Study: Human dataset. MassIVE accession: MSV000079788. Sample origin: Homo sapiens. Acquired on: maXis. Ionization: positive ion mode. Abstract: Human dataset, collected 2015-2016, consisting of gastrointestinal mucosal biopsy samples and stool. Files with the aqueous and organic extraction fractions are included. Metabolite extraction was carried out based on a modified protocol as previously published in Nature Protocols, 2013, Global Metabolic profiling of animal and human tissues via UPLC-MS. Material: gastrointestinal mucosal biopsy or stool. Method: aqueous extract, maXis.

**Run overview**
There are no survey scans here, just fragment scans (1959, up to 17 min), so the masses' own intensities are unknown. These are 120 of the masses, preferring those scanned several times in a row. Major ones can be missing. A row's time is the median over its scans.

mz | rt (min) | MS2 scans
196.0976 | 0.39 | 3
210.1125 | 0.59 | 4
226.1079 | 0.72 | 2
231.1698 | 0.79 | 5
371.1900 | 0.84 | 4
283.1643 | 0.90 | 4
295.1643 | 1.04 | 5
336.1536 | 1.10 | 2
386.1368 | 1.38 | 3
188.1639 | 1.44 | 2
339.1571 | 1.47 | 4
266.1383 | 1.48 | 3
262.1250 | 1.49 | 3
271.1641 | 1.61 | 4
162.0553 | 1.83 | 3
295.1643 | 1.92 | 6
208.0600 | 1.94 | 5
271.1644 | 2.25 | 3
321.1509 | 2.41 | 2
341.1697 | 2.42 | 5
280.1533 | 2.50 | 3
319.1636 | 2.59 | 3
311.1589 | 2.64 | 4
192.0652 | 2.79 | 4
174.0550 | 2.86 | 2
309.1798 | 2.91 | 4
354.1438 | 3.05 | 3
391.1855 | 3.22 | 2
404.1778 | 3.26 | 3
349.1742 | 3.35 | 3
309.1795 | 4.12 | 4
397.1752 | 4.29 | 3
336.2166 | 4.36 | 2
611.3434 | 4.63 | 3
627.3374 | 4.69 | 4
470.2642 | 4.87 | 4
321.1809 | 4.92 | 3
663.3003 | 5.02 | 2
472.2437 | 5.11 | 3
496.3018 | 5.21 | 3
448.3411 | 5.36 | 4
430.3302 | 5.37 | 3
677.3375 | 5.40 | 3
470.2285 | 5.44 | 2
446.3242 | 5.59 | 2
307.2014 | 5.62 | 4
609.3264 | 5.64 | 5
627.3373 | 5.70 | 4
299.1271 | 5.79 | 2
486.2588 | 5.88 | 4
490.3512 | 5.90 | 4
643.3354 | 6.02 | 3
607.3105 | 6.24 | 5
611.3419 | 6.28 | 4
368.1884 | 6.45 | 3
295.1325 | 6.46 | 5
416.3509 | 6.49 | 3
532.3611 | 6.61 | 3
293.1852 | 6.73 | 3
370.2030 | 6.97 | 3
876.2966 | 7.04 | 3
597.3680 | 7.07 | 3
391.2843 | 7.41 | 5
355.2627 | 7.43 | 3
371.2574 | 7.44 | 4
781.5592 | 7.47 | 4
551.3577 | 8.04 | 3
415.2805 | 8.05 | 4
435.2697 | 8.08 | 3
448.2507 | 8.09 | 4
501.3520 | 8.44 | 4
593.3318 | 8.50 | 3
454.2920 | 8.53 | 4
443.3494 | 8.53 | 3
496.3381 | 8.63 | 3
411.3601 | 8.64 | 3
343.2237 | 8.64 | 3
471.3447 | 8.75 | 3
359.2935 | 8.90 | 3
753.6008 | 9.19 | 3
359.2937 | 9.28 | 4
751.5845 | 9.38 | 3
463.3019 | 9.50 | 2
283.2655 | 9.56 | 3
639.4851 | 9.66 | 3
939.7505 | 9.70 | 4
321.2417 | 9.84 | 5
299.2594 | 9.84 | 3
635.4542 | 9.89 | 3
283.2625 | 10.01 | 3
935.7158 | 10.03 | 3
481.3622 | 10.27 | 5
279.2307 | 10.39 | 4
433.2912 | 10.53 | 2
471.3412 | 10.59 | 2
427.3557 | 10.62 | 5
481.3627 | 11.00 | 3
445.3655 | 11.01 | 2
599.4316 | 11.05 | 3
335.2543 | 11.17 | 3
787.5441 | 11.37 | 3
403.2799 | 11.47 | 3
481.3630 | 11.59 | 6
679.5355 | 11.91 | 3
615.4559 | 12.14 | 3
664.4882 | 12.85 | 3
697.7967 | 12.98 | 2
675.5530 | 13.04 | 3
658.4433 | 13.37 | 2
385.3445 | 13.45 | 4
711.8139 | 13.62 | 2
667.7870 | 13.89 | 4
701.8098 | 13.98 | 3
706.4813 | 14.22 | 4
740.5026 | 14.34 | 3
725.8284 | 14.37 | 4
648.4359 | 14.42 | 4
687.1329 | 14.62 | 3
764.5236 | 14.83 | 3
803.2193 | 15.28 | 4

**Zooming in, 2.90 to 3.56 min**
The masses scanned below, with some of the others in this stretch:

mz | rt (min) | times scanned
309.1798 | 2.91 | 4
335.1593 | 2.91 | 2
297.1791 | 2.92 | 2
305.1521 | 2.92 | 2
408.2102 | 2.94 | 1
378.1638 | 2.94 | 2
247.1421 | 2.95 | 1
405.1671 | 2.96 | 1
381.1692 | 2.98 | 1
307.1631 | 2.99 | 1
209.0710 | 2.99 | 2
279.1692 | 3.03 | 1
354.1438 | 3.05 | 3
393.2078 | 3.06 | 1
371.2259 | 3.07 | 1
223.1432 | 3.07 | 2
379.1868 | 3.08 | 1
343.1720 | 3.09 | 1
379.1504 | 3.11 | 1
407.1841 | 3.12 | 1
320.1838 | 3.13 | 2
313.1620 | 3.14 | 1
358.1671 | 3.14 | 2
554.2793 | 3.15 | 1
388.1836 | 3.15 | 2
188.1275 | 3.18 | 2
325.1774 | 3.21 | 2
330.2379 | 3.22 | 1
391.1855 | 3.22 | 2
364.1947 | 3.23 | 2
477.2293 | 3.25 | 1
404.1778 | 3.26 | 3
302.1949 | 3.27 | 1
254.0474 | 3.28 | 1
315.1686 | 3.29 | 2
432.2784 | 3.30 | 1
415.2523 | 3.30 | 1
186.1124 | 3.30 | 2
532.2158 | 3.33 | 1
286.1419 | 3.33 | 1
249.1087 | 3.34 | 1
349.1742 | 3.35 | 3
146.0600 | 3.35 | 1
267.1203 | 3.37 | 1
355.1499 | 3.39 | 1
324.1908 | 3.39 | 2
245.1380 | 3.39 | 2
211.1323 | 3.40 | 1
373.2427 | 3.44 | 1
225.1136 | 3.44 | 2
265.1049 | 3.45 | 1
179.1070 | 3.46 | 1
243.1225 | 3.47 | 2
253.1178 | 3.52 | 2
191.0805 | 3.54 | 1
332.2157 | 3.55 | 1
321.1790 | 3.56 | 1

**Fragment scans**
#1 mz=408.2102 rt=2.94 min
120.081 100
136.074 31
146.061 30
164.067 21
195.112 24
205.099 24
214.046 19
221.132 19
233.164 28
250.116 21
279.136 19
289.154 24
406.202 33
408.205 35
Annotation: Small ions: 120.081 C8H10N+. No formula scored well. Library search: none.

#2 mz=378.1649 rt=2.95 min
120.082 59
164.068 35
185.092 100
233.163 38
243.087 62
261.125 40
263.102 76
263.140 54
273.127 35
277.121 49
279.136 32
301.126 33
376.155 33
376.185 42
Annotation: Best ion formula, uncertain: C18H24N3O6+. (p = 0.58).
Chance of each structure for C18H23N3O6 [M+H]+:
5% Asp-Phe-Pro, NC(CC(=O)O)C(=O)NC(Cc1ccccc1)C(=O)N1CCCC1C(=O)O
4% COc1ccc(N2CC(C(=O)NC(C)C(=O)NC(C)C(=O)O)CC2=O)cc1
4% Phe-Asp-Pro, NC(Cc1ccccc1)C(=O)NC(CC(=O)O)C(=O)N1CCCC1C(=O)O
87% not listed
Peak formulas, by exact mass:
185.092 = C8H13N2O3+
243.087 = C11H15O6+
261.125 = C17H15N3+•
263.102 = C13H15N2O4+
263.140 = C14H19N2O3+
277.121 = C17H15N3O+•
279.136 = C17H17N3O+•
301.126 = C12H19N3O6+•

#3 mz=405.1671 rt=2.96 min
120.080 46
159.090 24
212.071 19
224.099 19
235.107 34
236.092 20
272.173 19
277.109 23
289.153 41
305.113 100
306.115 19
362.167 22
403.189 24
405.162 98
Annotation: Small ions: 120.080 C8H10N+. No formula scored well. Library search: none.

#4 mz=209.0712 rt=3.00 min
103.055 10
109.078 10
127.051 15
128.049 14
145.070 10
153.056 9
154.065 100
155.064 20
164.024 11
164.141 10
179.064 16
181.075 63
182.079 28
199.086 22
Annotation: Likely formula C13H8N2O ([M+H]+, ion C13H9N2O+). A better scan would help confirm this. (p = 0.82).
Peak formulas, by exact mass:
128.049 = C9H6N+
154.065 = C11H8N+
181.075 = C12H9N2+

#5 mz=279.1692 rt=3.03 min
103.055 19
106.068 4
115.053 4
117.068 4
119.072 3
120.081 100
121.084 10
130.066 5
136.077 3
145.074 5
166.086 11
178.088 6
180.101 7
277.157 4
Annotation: Likely formula C15H22N2O3 ([M+H]+, ion C15H23N2O3+). (p = 0.98). Class: Carboxylic acids and derivatives.
Peak formulas, by exact mass:
103.055 = C8H7+
120.081 = C8H10N+
130.066 = C9H8N+
166.086 = C9H12NO2+
180.101 = C10H14NO2+

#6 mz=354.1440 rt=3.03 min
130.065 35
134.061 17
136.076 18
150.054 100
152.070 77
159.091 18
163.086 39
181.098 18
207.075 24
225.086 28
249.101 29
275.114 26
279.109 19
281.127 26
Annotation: Likely formula C19H19N3O4 ([M+H]+, ion C19H20N3O4+). (p = 0.84).
Chance of each structure for C19H19N3O4 [M+H]+:
46% Cc1ncc(CO)c(C2NC(C(=O)O)Cc3c2[nH]c2ccccc32)c1O
9% Cc1ncc(CO)c(C=NC(Cc2c[nH]c3ccccc23)C(=O)O)c1O
3% O=C(O)C1=CC(=CC=NC(Cc2c[nH]c3ccccc23)C(=O)O)CCN1
42% not listed
Peak formulas, by exact mass:
130.065 = C9H8N+
136.076 = C8H10NO+
150.054 = C8H8NO2+
152.070 = C8H10NO2+
159.091 = C10H11N2+
163.086 = C9H11N2O+
225.086 = C10H13N2O4+
249.101 = C16H13N2O+
275.114 = C15H17NO4+•
281.127 = C17H17N2O2+

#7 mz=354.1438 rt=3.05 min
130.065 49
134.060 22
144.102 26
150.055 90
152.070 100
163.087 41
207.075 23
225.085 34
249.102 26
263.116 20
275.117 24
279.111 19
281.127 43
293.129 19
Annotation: Likely formula C19H19N3O4 ([M+H]+, ion C19H20N3O4+). (p = 0.84).
Chance of each structure for C19H19N3O4 [M+H]+:
46% Cc1ncc(CO)c(C2NC(C(=O)O)Cc3c2[nH]c2ccccc32)c1O
9% Cc1ncc(CO)c(C=NC(Cc2c[nH]c3ccccc23)C(=O)O)c1O
3% O=C(O)C1=CC(=CC=NC(Cc2c[nH]c3ccccc23)C(=O)O)CCN1
42% not listed
Peak formulas, by exact mass:
130.065 = C9H8N+
134.060 = C8H8NO+
144.102 = C7H14NO2+
150.055 = C8H8NO2+
152.070 = C8H10NO2+
163.087 = C9H11N2O+
207.075 = C10H11N2O3+
249.102 = C16H13N2O+
263.116 = C17H15N2O+
275.117 = C18H15N2O+
281.127 = C17H17N2O2+
293.129 = C18H17N2O2+

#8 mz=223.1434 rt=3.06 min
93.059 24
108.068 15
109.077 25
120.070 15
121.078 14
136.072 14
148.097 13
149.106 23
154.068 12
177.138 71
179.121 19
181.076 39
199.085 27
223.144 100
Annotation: Best ion formula, uncertain: C12H19N2O2+.

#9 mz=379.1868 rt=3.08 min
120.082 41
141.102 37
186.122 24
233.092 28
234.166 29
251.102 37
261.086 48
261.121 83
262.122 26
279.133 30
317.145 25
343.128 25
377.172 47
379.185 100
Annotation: Small ions: 141.102 C7H13N2O+. No formula scored well. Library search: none.

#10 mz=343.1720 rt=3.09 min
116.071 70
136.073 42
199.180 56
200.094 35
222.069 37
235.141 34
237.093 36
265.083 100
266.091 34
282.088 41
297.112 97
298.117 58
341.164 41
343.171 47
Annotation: Small ions: 116.071 C5H10NO2+. No formula scored well. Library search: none.

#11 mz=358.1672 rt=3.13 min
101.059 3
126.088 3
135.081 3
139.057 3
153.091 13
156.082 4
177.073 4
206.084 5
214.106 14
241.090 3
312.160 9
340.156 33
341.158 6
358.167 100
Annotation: Mass differences fit H2O to 340.156. Small ions: 135.081 C9H11O+. No formula scored well. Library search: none.

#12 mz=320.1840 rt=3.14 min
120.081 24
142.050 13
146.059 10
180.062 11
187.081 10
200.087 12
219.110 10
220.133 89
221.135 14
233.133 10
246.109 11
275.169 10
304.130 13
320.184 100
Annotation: Likely formula C18H25NO4 ([M+H]+, ion C18H26NO4+). (p = 0.83).
Peak formulas, by exact mass:
120.081 = C8H10N+
142.050 = C6H8NO3+
146.059 = C9H8NO+
220.133 = C13H18NO2+
320.184 = C18H26NO4+ (precursor)

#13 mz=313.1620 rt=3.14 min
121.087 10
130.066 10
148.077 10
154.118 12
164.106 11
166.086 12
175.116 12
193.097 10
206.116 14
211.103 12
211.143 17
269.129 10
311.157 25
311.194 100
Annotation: Small ions: 121.087 C5H13O3+. No formula scored well. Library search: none.

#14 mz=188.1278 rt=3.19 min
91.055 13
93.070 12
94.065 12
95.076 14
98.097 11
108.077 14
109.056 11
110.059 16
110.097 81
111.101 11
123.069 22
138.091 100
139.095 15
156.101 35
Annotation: Likely formula C9H17NO3 ([M+H]+, ion C9H18NO3+). (p = 0.92).
Peak formulas, by exact mass:
91.055 = C7H7+
93.070 = C7H9+
94.065 = C6H8N+
98.097 = C6H12N+
110.059 = C6H8NO+
110.097 = C7H12N+
138.091 = C8H12NO+
156.101 = C8H14NO2+

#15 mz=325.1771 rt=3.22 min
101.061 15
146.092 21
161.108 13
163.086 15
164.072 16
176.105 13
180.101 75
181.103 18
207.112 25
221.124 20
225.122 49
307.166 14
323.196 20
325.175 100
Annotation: Mass differences fit H2O to 307.166. No formula scored well. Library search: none.

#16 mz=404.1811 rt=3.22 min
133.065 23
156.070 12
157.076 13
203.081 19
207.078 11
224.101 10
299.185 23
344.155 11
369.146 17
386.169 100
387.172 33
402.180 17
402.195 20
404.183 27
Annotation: Mass differences fit H2O + NH3 to 369.146. No formula scored well. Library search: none.

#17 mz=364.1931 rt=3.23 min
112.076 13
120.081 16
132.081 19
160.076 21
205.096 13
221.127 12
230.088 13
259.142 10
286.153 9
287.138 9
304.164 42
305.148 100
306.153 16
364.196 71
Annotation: Reads as metal adduct ion. (p = 0.50)

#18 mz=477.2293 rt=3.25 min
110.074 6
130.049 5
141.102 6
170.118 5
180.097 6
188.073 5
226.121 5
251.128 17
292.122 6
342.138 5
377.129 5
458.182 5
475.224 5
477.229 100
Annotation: Small ions: 170.118 C9H16NO2+. No formula scored well. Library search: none.

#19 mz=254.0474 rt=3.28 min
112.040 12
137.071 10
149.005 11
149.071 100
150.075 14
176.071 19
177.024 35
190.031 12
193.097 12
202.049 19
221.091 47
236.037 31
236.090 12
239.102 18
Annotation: Mass differences fit H2O to 236.037, CH2O2 + H2O to 190.031. Small ions: 112.040 C5H6NO2+. No formula scored well. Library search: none.

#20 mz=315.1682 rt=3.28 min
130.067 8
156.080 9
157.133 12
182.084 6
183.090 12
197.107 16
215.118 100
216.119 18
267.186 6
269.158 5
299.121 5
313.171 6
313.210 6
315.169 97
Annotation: Best ion formula, uncertain: C18H23N2O3+. A better scan would help confirm this. (p = 0.78).
Chance of each structure for C18H22N2O3 [M+H]+:
10% CN1CCC(c2cn(C(=O)OC(C)(C)C)c3ccccc23)C1=O
90% not listed
Peak formulas, by exact mass:
157.133 = C8H17N2O+
197.107 = C13H13N2+
215.118 = C13H15N2O+
315.169 = C18H23N2O3+ (precursor)

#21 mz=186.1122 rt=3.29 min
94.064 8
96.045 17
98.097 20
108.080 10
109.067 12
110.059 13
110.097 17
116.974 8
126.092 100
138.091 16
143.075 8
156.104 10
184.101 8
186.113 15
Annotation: Ion formula C9H16NO3+; adduct and structure open. (p = 0.98).
Peak formulas, by exact mass:
96.045 = C5H6NO+
98.097 = C6H12N+
108.080 = C7H10N+
110.059 = C6H8NO+
110.097 = C7H12N+
126.092 = C7H12NO+
138.091 = C8H12NO+
186.113 = C9H16NO3+ (precursor)

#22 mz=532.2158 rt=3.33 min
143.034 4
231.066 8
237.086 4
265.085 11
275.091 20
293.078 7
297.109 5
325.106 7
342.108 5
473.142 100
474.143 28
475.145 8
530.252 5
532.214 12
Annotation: Mass differences fit C3H9N to 473.142. No formula scored well. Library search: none.

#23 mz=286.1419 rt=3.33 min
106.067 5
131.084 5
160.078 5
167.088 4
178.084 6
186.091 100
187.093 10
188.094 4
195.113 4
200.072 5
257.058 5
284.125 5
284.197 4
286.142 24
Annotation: Formula candidates: C17H20NO3+ 0.09. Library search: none.

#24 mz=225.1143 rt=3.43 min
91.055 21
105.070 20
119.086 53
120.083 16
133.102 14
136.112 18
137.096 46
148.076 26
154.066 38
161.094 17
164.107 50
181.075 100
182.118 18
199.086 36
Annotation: Small ions: 154.066 C11H8N+, 136.112 C9H14N+, 133.102 C10H13+, 119.086 C9H11+, 105.070 C8H9+. No formula scored well. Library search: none.

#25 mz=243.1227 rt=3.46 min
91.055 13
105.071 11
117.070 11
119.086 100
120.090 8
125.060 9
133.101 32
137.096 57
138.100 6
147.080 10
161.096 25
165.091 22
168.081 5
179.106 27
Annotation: Likely formula C12H18O5 ([M+H]+, ion C12H19O5+). (p = 0.86).
Peak formulas, by exact mass:
117.070 = C9H9+
125.060 = C7H9O2+
133.101 = C10H13+
137.096 = C9H13O+
147.080 = C10H11O+
161.096 = C11H13O+
165.091 = C10H13O2+
179.106 = C11H15O2+

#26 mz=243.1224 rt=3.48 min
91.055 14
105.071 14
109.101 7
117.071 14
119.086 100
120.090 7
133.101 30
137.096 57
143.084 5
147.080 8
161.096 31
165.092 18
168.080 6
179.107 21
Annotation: Likely formula C12H18O5 ([M+H]+, ion C12H19O5+). (p = 0.97).
Peak formulas, by exact mass:
91.055 = C7H7+
109.101 = C8H13+
117.071 = C9H9+
119.086 = C9H11+
133.101 = C10H13+
137.096 = C9H13O+
147.080 = C10H11O+
161.096 = C11H13O+
165.092 = C10H13O2+
179.107 = C11H15O2+

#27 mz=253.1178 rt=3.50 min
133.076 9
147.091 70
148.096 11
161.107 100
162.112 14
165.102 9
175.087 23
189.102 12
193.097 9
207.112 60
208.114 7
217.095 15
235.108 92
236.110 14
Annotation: Likely formula C12H16N2O4 ([M+H]+, ion C12H17N2O4+). (p = 1.00). Class: Diazines.
Chance of each structure for C12H16N2O4 [M+H]+:
43% 3-ethyl-2,5-pyrazinedipropanoic acid, CCc1nc(CCC(=O)O)cnc1CCC(=O)O
11% Cc1nc(CCC(=O)O)c(C)nc1CCC(=O)O
3% O=C(O)CCCc1cnc(CCCC(=O)O)cn1 (in silico)
43% not listed
Peak formulas, by exact mass:
133.076 = C8H9N2+
147.091 = C9H11N2+
161.107 = C10H13N2+
165.102 = C9H13N2O+
175.087 = C10H11N2O+
189.102 = C11H13N2O+
193.097 = C10H13N2O2+
207.112 = C11H15N2O2+
235.108 = C12H15N2O3+

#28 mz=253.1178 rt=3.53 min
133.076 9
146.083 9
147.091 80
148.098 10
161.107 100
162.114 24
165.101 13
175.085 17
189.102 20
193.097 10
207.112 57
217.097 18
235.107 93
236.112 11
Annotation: Likely formula C12H16N2O4 ([M+H]+, ion C12H17N2O4+). (p = 0.99). Class: Diazines.
Chance of each structure for C12H16N2O4 [M+H]+:
43% 3-ethyl-2,5-pyrazinedipropanoic acid, CCc1nc(CCC(=O)O)cnc1CCC(=O)O
11% Cc1nc(CCC(=O)O)c(C)nc1CCC(=O)O
3% O=C(O)CCCc1cnc(CCCC(=O)O)cn1 (in silico)
43% not listed
Peak formulas, by exact mass:
133.076 = C8H9N2+
147.091 = C9H11N2+
161.107 = C10H13N2+
189.102 = C11H13N2O+
193.097 = C10H13N2O2+
207.112 = C11H15N2O2+
217.097 = C12H13N2O2+
235.107 = C12H15N2O3+

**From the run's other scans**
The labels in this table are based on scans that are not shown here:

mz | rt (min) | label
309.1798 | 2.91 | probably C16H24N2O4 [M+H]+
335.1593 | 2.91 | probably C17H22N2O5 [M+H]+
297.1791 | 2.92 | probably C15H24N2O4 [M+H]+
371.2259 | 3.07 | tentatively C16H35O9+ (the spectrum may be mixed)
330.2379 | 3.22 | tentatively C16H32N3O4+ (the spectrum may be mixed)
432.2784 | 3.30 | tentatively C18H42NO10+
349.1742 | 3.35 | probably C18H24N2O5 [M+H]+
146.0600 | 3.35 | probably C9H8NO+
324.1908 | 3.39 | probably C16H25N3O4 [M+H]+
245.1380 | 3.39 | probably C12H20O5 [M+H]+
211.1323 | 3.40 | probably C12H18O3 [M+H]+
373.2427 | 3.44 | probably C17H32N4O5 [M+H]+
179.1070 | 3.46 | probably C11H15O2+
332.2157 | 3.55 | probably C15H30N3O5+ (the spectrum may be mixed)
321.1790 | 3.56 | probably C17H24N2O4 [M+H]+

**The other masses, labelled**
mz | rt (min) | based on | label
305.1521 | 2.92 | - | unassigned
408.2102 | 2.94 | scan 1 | unassigned
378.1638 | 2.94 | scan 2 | tentatively C18H24N3O6+
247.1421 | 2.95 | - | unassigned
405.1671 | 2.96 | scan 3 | unassigned
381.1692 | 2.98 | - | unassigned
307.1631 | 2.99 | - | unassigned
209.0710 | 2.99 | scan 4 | probably C13H8N2O [M+H]+
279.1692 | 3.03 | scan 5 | probably C15H22N2O3 [M+H]+
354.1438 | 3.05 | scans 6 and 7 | probably C19H19N3O4 [M+H]+
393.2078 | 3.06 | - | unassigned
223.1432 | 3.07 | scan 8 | tentatively C12H19N2O2+
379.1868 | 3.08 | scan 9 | unassigned
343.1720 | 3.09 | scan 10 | unassigned
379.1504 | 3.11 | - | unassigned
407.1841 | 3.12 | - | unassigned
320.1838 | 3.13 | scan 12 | probably C18H25NO4 [M+H]+
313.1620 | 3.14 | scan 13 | unassigned
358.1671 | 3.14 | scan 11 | unassigned
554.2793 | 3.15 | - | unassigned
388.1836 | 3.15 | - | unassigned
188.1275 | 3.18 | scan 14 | probably C9H17NO3 [M+H]+
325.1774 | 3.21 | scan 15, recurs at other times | unassigned (perhaps background, or a peak's tail)
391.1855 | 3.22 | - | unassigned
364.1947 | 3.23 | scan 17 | probably a metal adduct ion
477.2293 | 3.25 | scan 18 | unassigned
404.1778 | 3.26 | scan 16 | unassigned
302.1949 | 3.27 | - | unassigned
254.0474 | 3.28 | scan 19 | unassigned
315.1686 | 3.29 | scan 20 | tentatively C18H23N2O3+
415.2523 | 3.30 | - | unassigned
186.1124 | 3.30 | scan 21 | C9H16NO3+
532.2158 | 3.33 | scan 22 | unassigned
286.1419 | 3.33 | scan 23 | unassigned
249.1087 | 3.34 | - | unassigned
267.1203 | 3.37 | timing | probably [M+Na]+ of the molecule that gives 245.1380 (C12H20O5)
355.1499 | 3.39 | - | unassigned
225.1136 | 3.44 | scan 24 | unassigned
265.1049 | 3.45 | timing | probably [M+Na]+ of the molecule that gives 243.1225 (C12H18O5)
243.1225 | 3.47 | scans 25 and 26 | probably C12H18O5 [M+H]+
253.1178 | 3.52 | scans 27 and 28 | probably C12H16N2O4 [M+H]+
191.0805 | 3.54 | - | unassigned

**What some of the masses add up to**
- At 3.39 min, 2 masses probably come from one molecule, C12H20O5: 245.1380 [M+H]+ and 267.1203 [M+Na]+.
- At 3.47 min, 2 masses probably come from one molecule, C12H18O5: 243.1225 [M+H]+ and 265.1049 [M+Na]+.